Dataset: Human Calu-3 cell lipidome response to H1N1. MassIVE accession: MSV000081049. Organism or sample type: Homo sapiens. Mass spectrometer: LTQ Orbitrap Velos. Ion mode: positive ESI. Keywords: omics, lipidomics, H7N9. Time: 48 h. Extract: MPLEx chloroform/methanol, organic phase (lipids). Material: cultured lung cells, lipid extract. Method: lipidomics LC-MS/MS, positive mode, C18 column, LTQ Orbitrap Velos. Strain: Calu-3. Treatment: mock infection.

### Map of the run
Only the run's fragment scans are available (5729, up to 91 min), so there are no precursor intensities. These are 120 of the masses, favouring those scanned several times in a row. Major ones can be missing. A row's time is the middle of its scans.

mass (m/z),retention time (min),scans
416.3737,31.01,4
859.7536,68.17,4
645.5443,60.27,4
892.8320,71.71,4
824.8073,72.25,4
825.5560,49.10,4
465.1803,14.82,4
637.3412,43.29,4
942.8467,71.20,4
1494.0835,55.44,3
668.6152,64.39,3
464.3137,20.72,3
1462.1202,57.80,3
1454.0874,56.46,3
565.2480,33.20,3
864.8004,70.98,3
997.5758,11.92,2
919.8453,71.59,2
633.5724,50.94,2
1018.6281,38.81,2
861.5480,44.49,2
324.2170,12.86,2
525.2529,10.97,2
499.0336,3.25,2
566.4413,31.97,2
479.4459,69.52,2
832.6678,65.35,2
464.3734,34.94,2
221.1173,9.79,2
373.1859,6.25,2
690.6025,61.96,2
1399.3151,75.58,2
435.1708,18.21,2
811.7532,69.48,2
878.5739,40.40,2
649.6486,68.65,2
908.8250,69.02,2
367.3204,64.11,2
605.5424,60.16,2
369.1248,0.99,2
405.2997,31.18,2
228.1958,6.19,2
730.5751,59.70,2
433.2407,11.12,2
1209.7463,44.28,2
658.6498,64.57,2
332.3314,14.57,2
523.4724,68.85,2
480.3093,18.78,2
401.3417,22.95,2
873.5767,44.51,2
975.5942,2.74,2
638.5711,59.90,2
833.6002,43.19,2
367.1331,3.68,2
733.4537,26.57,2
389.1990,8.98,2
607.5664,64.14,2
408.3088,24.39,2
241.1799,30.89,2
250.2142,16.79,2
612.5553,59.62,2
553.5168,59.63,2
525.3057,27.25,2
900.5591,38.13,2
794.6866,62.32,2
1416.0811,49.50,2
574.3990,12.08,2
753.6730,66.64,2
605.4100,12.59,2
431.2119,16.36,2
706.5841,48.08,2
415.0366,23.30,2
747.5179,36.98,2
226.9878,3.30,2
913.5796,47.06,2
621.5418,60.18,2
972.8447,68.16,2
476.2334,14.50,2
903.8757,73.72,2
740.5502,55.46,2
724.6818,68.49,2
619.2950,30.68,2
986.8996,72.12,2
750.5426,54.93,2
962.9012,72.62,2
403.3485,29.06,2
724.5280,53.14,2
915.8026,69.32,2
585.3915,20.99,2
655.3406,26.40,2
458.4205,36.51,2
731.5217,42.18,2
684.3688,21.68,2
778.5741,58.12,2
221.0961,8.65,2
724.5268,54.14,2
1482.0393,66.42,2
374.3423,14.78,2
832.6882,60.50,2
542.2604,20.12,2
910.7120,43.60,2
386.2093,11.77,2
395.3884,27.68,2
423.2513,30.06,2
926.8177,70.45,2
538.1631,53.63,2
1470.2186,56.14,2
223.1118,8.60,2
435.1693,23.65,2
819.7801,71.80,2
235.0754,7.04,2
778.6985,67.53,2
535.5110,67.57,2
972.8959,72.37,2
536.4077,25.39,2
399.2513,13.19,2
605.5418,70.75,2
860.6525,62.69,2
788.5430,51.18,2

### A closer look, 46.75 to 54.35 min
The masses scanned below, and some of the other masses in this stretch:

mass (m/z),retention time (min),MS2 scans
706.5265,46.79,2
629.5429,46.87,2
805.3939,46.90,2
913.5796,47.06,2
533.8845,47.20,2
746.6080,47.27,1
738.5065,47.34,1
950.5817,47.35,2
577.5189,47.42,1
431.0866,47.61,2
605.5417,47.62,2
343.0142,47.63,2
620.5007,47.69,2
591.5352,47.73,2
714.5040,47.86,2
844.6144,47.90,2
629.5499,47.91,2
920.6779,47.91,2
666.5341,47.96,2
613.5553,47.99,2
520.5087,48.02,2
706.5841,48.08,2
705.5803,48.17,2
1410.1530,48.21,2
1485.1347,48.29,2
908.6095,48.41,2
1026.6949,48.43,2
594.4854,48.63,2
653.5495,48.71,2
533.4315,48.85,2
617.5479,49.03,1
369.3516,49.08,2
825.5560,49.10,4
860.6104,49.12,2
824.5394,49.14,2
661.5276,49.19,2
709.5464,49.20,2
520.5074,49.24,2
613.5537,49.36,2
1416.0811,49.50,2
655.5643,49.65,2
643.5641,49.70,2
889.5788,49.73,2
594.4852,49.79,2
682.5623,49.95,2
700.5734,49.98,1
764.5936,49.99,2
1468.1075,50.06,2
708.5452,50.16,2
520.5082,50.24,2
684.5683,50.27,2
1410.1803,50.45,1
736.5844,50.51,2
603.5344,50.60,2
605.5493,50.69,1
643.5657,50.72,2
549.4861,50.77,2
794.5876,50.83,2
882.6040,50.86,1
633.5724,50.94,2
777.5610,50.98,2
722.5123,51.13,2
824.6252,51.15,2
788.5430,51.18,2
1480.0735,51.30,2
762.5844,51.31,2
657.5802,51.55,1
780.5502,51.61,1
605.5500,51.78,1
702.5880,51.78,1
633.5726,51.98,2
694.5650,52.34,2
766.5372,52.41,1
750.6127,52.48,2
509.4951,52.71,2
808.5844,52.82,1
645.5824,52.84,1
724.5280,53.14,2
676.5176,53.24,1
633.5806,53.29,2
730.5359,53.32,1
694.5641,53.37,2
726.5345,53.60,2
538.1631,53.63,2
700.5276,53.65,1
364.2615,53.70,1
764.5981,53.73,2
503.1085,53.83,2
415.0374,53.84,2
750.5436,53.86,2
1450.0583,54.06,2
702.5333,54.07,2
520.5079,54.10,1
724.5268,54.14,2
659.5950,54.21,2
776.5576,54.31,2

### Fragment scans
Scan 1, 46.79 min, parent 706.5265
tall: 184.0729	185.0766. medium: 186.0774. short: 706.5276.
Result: A weak lead: PC 30:1, C38H74NO8P, [M+H]+. What was isolated is the M+2 isotope of that ion. Estimated probability 0.55.

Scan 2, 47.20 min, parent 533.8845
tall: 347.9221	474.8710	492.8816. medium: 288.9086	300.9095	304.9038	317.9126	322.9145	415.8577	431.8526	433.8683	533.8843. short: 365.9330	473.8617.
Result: Reads as inorganic or metal-containing ion. Estimated probability 0.80.

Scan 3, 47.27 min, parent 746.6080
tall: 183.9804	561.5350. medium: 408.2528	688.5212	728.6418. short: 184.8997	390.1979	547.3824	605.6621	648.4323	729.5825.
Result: Ranked ion formulas (unconfirmed): C41H84N3O6S+, score 0.11.

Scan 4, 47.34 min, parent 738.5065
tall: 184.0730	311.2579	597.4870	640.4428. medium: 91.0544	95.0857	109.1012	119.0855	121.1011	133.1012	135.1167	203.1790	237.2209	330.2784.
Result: Composition C41H73NO8P+; not identified further. Estimated probability 1.00. Class: Glycerophospholipids.
Annotated peaks:
- 91.0544: C7H7+
- 95.0857: C7H11+
- 109.1012: C8H13+
- 119.0855: C9H11+
- 121.1011: C9H13+
- 133.1012: C10H13+
- 135.1167: C10H15+
- 184.0730: C5H15NO4P+
- 203.1790: C15H23+
- 237.2209: C16H29O+
- 311.2579: C19H35O3+
- 330.2784: C22H36NO+
- 597.4870: C39H65O4+

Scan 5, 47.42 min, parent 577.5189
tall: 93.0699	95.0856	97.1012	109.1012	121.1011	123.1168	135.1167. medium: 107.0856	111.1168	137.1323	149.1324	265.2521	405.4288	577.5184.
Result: Composition C37H69O4+; not identified further. Estimated probability 1.00. Class: Glycerolipids.
Annotated peaks:
- 93.0699: C7H9+
- 95.0856: C7H11+
- 97.1012: C7H13+
- 107.0856: C8H11+
- 109.1012: C8H13+
- 111.1168: C8H15+
- 121.1011: C9H13+
- 123.1168: C9H15+
- 135.1167: C10H15+
- 137.1323: C10H17+
- 149.1324: C11H17+
- 265.2521: C18H33O+
- 577.5184: precursor

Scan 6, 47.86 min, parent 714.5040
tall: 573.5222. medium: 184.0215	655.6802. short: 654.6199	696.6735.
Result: Tentative composition C37H74NNaO8P+. Estimated probability 0.71. Class: Glycerophospholipids.
Annotated peaks:
- 184.0215: C5H7NNaO5+
- 573.5222: C36H70NaO3+

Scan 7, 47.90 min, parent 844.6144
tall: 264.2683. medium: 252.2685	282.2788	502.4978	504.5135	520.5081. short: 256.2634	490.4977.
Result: Ion C46H86NO12+, likely [M+H-H2O]+ of C46H87NO13; structure open. Estimated probability 0.98. Class: Sphingolipids.
Annotated peaks:
- 252.2685: C17H34N+
- 264.2683: C18H34N+
- 282.2788: C18H36NO+
- 502.4978: C34H64NO+
- 504.5135: C34H66NO+
- 520.5081: C34H66NO2+

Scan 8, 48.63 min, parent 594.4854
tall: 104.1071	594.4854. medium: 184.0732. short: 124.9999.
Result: Composition C32H69NO6P+; not identified further. Estimated probability 1.00. Class: Glycerophospholipids.
Annotated peaks:
- 104.1071: C5H14NO+
- 184.0732: C5H15NO4P+
- 594.4854: precursor

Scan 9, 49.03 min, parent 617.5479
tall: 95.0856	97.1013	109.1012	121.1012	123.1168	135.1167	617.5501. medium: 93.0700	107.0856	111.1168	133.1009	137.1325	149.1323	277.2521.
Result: Composition C40H73O4+; not identified further. Estimated probability 0.94. Class: Glycerolipids.
Annotated peaks:
- 93.0700: C7H9+
- 95.0856: C7H11+
- 97.1013: C7H13+
- 107.0856: C8H11+
- 109.1012: C8H13+
- 111.1168: C8H15+
- 121.1012: C9H13+
- 123.1168: C9H15+
- 133.1009: C10H13+
- 135.1167: C10H15+
- 137.1325: C10H17+
- 149.1323: C11H17+
- 277.2521: C19H33O+
- 617.5501: precursor

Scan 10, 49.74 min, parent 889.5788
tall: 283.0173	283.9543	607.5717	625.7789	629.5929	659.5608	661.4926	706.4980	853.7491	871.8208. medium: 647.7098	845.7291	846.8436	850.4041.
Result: Tentative composition C45H87NaO13P+.

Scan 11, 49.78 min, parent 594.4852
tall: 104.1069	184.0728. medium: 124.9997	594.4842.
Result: Composition C32H69NO6P+; not identified further. Estimated probability 1.00. Class: Glycerophospholipids.
Annotated peaks:
- 104.1069: C5H14NO+
- 124.9997: C2H6O4P+
- 184.0728: C5H15NO4P+
- 594.4842: precursor

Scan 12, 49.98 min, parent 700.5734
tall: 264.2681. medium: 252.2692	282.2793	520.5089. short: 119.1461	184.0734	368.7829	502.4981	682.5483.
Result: [M+H]+ of HexCer 18:1;O2/16:0, C40H77NO8 (rule-based lipid annotation).
Annotated peaks:
- 252.2692: C17H34N+
- 264.2681: C18H34N+
- 282.2793: C18H36NO+
- 520.5089: C34H66NO2+

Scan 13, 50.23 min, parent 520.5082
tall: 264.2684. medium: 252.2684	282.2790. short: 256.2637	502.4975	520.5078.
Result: Cer 18:1;O2/16:0, C34H67NO3, [M+H-H2O]+; ceramide by its class-specific fragments.
Annotated peaks:
- 252.2684: C17H34N+
- 264.2684: C18H34N+
- 282.2790: C18H36NO+
- 520.5078: precursor

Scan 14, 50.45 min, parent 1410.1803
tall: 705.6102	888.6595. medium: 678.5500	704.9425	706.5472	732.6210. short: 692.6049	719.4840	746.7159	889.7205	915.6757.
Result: Tentative composition C78H163N4O12P2+. Another ion of the same compound would help confirm this. Some main peaks are unassigned, so the spectrum may be mixed.

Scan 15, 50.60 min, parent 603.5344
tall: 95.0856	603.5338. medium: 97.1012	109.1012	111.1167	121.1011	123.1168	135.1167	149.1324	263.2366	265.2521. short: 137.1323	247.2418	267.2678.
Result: Ion C39H71O4+, likely [M+H-H2O]+ of C39H72O5; structure open. Estimated probability 0.91. Class: Glycerolipids.
Annotated peaks:
- 95.0856: C7H11+
- 97.1012: C7H13+
- 109.1012: C8H13+
- 111.1167: C8H15+
- 121.1011: C9H13+
- 123.1168: C9H15+
- 135.1167: C10H15+
- 137.1323: C10H17+
- 149.1324: C11H17+
- 247.2418: C18H31+
- 263.2366: C18H31O+
- 265.2521: C18H33O+
- 267.2678: C18H35O+
- 603.5338: precursor

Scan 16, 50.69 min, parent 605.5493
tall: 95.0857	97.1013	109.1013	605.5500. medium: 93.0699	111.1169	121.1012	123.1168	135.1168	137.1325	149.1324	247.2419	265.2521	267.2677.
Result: Ion C39H73O4+, likely [M+H-H2O]+ of C39H74O5; structure open. Estimated probability 0.95. Class: Glycerolipids.
Annotated peaks:
- 93.0699: C7H9+
- 95.0857: C7H11+
- 97.1013: C7H13+
- 109.1013: C8H13+
- 111.1169: C8H15+
- 121.1012: C9H13+
- 123.1168: C9H15+
- 135.1168: C10H15+
- 137.1325: C10H17+
- 149.1324: C11H17+
- 247.2419: C18H31+
- 265.2521: C18H33O+
- 267.2677: C18H35O+
- 605.5500: precursor

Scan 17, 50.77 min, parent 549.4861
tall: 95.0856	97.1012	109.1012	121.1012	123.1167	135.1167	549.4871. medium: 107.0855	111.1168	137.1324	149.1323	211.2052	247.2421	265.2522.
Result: Composition C35H65O4+; not identified further. Estimated probability 0.99. Class: Glycerolipids.
Annotated peaks:
- 95.0856: C7H11+
- 97.1012: C7H13+
- 107.0855: C8H11+
- 109.1012: C8H13+
- 111.1168: C8H15+
- 121.1012: C9H13+
- 123.1167: C9H15+
- 135.1167: C10H15+
- 137.1324: C10H17+
- 149.1323: C11H17+
- 211.2052: C14H27O+
- 247.2421: C18H31+
- 265.2522: C18H33O+
- 549.4871: precursor

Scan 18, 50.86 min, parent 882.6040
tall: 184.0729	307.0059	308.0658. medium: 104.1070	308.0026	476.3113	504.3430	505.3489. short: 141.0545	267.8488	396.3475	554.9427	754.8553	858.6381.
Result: phosphatidylcholine; PC 44:10; C52H84NO8P; [M+H]+.
Annotated peaks:
- 104.1070: C5H14NO+
- 141.0545: C7H9O3+
- 184.0729: C5H15NO4P+
- 308.0658: C11H17O8P+•
- 396.3475: C24H46NO3+
- 476.3113: C24H47NO6P+
- 504.3430: C26H51NO6P+

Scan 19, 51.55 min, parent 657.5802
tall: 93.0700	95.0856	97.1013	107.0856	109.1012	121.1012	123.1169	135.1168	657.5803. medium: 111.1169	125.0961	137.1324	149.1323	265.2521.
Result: Ion C43H77O4+, likely [M+H-H2O]+ of C43H78O5; structure open. Estimated probability 0.90. Class: Glycerolipids.
Annotated peaks:
- 93.0700: C7H9+
- 95.0856: C7H11+
- 97.1013: C7H13+
- 107.0856: C8H11+
- 109.1012: C8H13+
- 111.1169: C8H15+
- 121.1012: C9H13+
- 123.1169: C9H15+
- 125.0961: C8H13O+
- 135.1168: C10H15+
- 137.1324: C10H17+
- 149.1323: C11H17+
- 265.2521: C18H33O+
- 657.5803: precursor

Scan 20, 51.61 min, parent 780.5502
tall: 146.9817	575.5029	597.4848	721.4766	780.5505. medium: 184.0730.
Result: Ion C42H80NNaO8P+, likely [M+Na]+ of C42H80NO8P; structure open. Estimated probability 0.83. Class: Glycerophospholipids.
Annotated peaks:
- 146.9817: C2H5NaO4P+
- 721.4766: C39H71NaO8P+ (loss of C3H9N)
- 780.5505: precursor

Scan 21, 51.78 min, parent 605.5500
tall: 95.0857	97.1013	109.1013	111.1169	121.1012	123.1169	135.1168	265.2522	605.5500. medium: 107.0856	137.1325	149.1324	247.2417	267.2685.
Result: Ion C39H73O4+, likely [M+H-H2O]+ of C39H74O5; structure open. Estimated probability 0.95. Class: Glycerolipids.
Annotated peaks:
- 95.0857: C7H11+
- 97.1013: C7H13+
- 107.0856: C8H11+
- 109.1013: C8H13+
- 111.1169: C8H15+
- 121.1012: C9H13+
- 123.1169: C9H15+
- 135.1168: C10H15+
- 137.1325: C10H17+
- 149.1324: C11H17+
- 247.2417: C18H31+
- 265.2522: C18H33O+
- 267.2685: C18H35O+
- 605.5500: precursor

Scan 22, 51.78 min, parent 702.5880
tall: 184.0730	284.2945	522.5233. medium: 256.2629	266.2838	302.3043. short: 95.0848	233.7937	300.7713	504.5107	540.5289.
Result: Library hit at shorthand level: HexCer 34:0;O2 | C40H79NO8 | [M+H]+. Sum composition; the individual chains are not resolved. Compound class: hexosylceramide.
Annotated peaks:
- 95.0848: C7H11+
- 256.2629: C16H34NO+
- 266.2838: C18H36N+
- 284.2945: C18H38NO+
- 302.3043: C18H40NO2+
- 522.5233: C34H68NO2+

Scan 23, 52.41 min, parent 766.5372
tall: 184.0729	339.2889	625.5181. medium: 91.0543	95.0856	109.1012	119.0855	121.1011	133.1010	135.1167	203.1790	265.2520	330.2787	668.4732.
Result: Composition C43H77NO8P+; not identified further. Estimated probability 0.99. Class: Glycerophospholipids.
Annotated peaks:
- 91.0543: C7H7+
- 95.0856: C7H11+
- 109.1012: C8H13+
- 119.0855: C9H11+
- 121.1011: C9H13+
- 133.1010: C10H13+
- 135.1167: C10H15+
- 184.0729: C5H15NO4P+
- 203.1790: C15H23+
- 265.2520: C18H33O+
- 330.2787: C22H36NO+
- 339.2889: C21H39O3+
- 625.5181: C41H69O4+

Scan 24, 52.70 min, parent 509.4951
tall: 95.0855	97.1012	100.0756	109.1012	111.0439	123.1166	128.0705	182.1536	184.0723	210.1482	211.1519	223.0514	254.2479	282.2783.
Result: Small ions: 128.0705 C6H10NO2+, 123.1166 C9H15+, 111.0439 C6H7O2+, 109.1012 C8H13+, 100.0756 C5H10NO+, 97.1012 C7H13+, 95.0855 C7H11+.

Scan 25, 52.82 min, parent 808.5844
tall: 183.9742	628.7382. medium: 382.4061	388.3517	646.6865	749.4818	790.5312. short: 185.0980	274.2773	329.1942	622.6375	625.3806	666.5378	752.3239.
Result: Tentative composition C46H83NO8P+. Some main peaks are unassigned, so the spectrum may be mixed.

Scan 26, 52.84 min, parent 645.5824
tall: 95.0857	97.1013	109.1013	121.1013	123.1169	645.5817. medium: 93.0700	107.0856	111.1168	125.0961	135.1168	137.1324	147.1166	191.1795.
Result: Ion C42H77O4+, likely [M+H-H2O]+ of C42H78O5; structure open. Estimated probability 0.94. Class: Glycerolipids.
Annotated peaks:
- 93.0700: C7H9+
- 95.0857: C7H11+
- 97.1013: C7H13+
- 107.0856: C8H11+
- 109.1013: C8H13+
- 111.1168: C8H15+
- 121.1013: C9H13+
- 123.1169: C9H15+
- 125.0961: C8H13O+
- 135.1168: C10H15+
- 137.1324: C10H17+
- 147.1166: C11H15+
- 191.1795: C14H23+
- 645.5817: precursor

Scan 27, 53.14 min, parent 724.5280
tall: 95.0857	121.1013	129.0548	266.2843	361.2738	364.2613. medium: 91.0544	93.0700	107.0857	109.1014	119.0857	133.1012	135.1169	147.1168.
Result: Composition C41H75NO7P+; not identified further. Estimated probability 1.00. Class: Glycerophospholipids.
Annotated peaks:
- 91.0544: C7H7+
- 93.0700: C7H9+
- 95.0857: C7H11+
- 107.0857: C8H11+
- 109.1014: C8H13+
- 119.0857: C9H11+
- 121.1013: C9H13+
- 129.0548: C6H9O3+
- 133.1012: C10H13+
- 135.1169: C10H15+
- 147.1168: C11H15+
- 266.2843: C18H36N+
- 361.2738: C23H37O3+
- 364.2613: C18H39NO4P+

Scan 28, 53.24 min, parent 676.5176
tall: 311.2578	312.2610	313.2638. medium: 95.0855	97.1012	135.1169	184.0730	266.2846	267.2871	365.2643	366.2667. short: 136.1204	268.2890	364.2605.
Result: Small ions: 135.1169 C10H15+, 97.1012 C7H13+, 95.0855 C7H11+.

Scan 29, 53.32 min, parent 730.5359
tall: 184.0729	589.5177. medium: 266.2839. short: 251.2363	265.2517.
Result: Composition C40H77NO8P+; not identified further. Estimated probability 0.99. Class: Glycerophospholipids.
Annotated peaks:
- 184.0729: C5H15NO4P+
- 266.2839: C18H36N+
- 589.5177: C38H69O4+

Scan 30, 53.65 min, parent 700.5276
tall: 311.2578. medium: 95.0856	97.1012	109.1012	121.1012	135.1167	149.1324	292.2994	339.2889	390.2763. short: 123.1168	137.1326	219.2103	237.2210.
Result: Lipid PE O-34:3 (C39H74NO7P, [M+H]+); chains and positions are not fixed. Estimated probability 0.90.
Annotated peaks:
- 95.0856: C7H11+
- 97.1012: C7H13+
- 109.1012: C8H13+
- 121.1012: C9H13+
- 123.1168: C9H15+
- 135.1167: C10H15+
- 149.1324: C11H17+
- 219.2103: C16H27+
- 237.2210: C16H29O+
- 292.2994: C20H38N+
- 311.2578: C19H35O3+
- 339.2889: C21H39O3+
- 390.2763: C20H41NO4P+

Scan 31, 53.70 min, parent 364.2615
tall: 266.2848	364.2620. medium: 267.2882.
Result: Likely the lipid SPBP 18:0;O2 (C18H40NO5P, [M+H-H2O]+). Estimated probability 0.74.
Annotated peaks:
- 266.2848: C18H36N+ (loss of H3PO4)
- 364.2620: precursor

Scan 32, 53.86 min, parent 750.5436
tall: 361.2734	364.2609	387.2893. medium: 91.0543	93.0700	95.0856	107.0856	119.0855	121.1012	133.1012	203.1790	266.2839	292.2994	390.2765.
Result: Composition C43H77NO7P+; not identified further. Estimated probability 1.00. Class: Glycerophospholipids.
Annotated peaks:
- 91.0543: C7H7+
- 93.0700: C7H9+
- 95.0856: C7H11+
- 107.0856: C8H11+
- 119.0855: C9H11+
- 121.1012: C9H13+
- 133.1012: C10H13+
- 203.1790: C15H23+
- 266.2839: C18H36N+
- 292.2994: C20H38N+
- 361.2734: C23H37O3+
- 364.2609: C18H39NO4P+
- 387.2893: C25H39O3+
- 390.2765: C20H41NO4P+

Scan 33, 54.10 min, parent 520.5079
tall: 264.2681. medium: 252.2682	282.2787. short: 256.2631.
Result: [M+H-H2O]+ of Cer 18:1;O2/16:0, C34H67NO3 (rule-based lipid annotation).
Annotated peaks:
- 252.2682: C17H34N+
- 264.2681: C18H34N+
- 282.2787: C18H36NO+

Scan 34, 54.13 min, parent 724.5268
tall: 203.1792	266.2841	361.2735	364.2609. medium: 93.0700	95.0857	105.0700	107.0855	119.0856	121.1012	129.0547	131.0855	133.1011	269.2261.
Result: Composition C41H75NO7P+; not identified further. Estimated probability 1.00. Class: Glycerophospholipids.
Annotated peaks:
- 93.0700: C7H9+
- 95.0857: C7H11+
- 105.0700: C8H9+
- 107.0855: C8H11+
- 119.0856: C9H11+
- 121.1012: C9H13+
- 129.0547: C6H9O3+
- 131.0855: C10H11+
- 133.1011: C10H13+
- 203.1792: C15H23+
- 266.2841: C18H36N+
- 269.2261: C20H29+
- 361.2735: C23H37O3+
- 364.2609: C18H39NO4P+

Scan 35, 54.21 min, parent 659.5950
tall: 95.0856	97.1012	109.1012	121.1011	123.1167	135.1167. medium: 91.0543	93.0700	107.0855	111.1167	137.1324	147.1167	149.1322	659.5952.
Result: Ion C43H79O4+, likely [M+H-H2O]+ of C43H80O5; structure open. Estimated probability 0.93. Class: Glycerolipids.
Annotated peaks:
- 91.0543: C7H7+
- 93.0700: C7H9+
- 95.0856: C7H11+
- 97.1012: C7H13+
- 107.0855: C8H11+
- 109.1012: C8H13+
- 111.1167: C8H15+
- 121.1011: C9H13+
- 123.1167: C9H15+
- 135.1167: C10H15+
- 137.1324: C10H17+
- 147.1167: C11H15+
- 149.1322: C11H17+
- 659.5952: precursor

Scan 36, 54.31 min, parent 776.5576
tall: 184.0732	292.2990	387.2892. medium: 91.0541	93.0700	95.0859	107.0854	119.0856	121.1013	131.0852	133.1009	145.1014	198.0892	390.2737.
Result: Composition C45H79NO7P+; not identified further. Estimated probability 1.00. Class: Glycerophospholipids.
Annotated peaks:
- 91.0541: C7H7+
- 93.0700: C7H9+
- 95.0859: C7H11+
- 107.0854: C8H11+
- 119.0856: C9H11+
- 121.1013: C9H13+
- 131.0852: C10H11+
- 133.1009: C10H13+
- 145.1014: C11H13+
- 184.0732: C5H15NO4P+
- 198.0892: C6H17NO4P+
- 292.2990: C20H38N+
- 387.2892: C25H39O3+

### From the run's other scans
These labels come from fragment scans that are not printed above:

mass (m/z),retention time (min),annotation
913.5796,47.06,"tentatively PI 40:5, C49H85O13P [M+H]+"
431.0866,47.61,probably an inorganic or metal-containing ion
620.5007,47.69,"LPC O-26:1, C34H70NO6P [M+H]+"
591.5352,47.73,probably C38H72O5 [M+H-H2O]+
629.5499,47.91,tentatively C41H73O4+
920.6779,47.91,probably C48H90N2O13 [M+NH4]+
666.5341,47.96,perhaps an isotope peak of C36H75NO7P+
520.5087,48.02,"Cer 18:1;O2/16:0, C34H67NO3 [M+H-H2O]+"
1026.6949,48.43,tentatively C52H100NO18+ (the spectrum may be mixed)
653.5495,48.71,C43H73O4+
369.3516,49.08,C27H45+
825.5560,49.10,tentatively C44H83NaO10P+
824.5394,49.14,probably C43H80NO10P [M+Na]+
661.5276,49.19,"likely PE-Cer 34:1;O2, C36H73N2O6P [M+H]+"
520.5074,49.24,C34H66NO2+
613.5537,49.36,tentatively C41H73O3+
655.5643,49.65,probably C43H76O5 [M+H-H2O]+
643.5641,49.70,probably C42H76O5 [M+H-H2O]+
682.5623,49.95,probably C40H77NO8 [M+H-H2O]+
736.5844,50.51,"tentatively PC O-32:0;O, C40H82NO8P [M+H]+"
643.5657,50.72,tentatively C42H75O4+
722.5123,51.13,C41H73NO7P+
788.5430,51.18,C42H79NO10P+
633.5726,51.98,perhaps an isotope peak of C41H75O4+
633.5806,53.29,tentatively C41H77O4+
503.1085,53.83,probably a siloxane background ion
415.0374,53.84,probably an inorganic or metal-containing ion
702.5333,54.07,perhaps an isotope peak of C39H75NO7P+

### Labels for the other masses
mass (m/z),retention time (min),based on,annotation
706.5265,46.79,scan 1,perhaps an isotope peak of C38H75NO8P+
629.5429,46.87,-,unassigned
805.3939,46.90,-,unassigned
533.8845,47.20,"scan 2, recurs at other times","probably an inorganic or metal-containing ion (perhaps background, or a peak's tail)"
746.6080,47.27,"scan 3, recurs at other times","unassigned (perhaps background, or a peak's tail)"
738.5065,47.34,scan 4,C41H73NO8P+
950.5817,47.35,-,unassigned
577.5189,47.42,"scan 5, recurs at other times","C37H69O4+ (perhaps background, or a peak's tail)"
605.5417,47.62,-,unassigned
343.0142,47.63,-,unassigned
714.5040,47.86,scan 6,tentatively C37H74NNaO8P+
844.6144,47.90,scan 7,probably C46H87NO13 [M+H-H2O]+
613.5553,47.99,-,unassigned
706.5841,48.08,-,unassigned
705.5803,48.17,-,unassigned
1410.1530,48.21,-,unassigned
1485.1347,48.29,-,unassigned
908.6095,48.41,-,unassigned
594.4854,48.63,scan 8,C32H69NO6P+
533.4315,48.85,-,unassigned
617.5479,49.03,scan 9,C40H73O4+
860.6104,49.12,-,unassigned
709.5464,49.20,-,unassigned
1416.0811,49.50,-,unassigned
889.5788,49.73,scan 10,tentatively C45H87NaO13P+
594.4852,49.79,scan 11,C32H69NO6P+
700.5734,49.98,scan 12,"HexCer 18:1;O2/16:0, C40H77NO8 [M+H]+"
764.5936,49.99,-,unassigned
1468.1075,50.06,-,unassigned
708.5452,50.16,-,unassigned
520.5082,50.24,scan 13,"Cer 18:1;O2/16:0, C34H67NO3 [M+H-H2O]+"
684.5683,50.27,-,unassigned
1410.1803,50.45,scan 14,tentatively C78H163N4O12P2+ (the spectrum may be mixed)
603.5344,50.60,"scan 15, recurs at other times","probably C39H72O5 [M+H-H2O]+ (perhaps background, or a peak's tail)"
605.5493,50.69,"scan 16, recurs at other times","probably C39H74O5 [M+H-H2O]+ (perhaps background, or a peak's tail)"
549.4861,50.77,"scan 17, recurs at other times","C35H65O4+ (perhaps background, or a peak's tail)"
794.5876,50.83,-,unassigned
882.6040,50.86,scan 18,"PC 44:10, C52H84NO8P [M+H]+"
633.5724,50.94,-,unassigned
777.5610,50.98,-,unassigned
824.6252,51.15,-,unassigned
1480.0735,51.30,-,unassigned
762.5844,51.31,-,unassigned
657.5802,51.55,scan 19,probably C43H78O5 [M+H-H2O]+
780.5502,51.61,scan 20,probably C42H80NO8P [M+Na]+
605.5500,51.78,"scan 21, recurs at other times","probably C39H74O5 [M+H-H2O]+ (perhaps background, or a peak's tail)"
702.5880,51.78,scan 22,"putatively HexCer 34:0;O2, C40H79NO8 [M+H]+"
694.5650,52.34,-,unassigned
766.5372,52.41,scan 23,C43H77NO8P+
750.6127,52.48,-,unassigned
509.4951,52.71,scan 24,unassigned
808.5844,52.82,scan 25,tentatively C46H83NO8P+ (the spectrum may be mixed)
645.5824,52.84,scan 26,probably C42H78O5 [M+H-H2O]+
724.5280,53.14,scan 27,C41H75NO7P+
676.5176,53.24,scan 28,unassigned
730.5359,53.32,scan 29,C40H77NO8P+
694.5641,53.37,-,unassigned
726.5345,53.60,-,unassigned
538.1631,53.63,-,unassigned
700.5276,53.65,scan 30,"PE O-34:3, C39H74NO7P [M+H]+"
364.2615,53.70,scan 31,"likely SPBP 18:0;O2, C18H40NO5P [M+H-H2O]+"
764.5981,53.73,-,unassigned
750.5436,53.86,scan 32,C43H77NO7P+
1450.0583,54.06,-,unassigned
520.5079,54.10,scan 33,"Cer 18:1;O2/16:0, C34H67NO3 [M+H-H2O]+"
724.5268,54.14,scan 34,C41H75NO7P+
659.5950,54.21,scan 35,probably C43H80O5 [M+H-H2O]+
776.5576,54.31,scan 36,C45H79NO7P+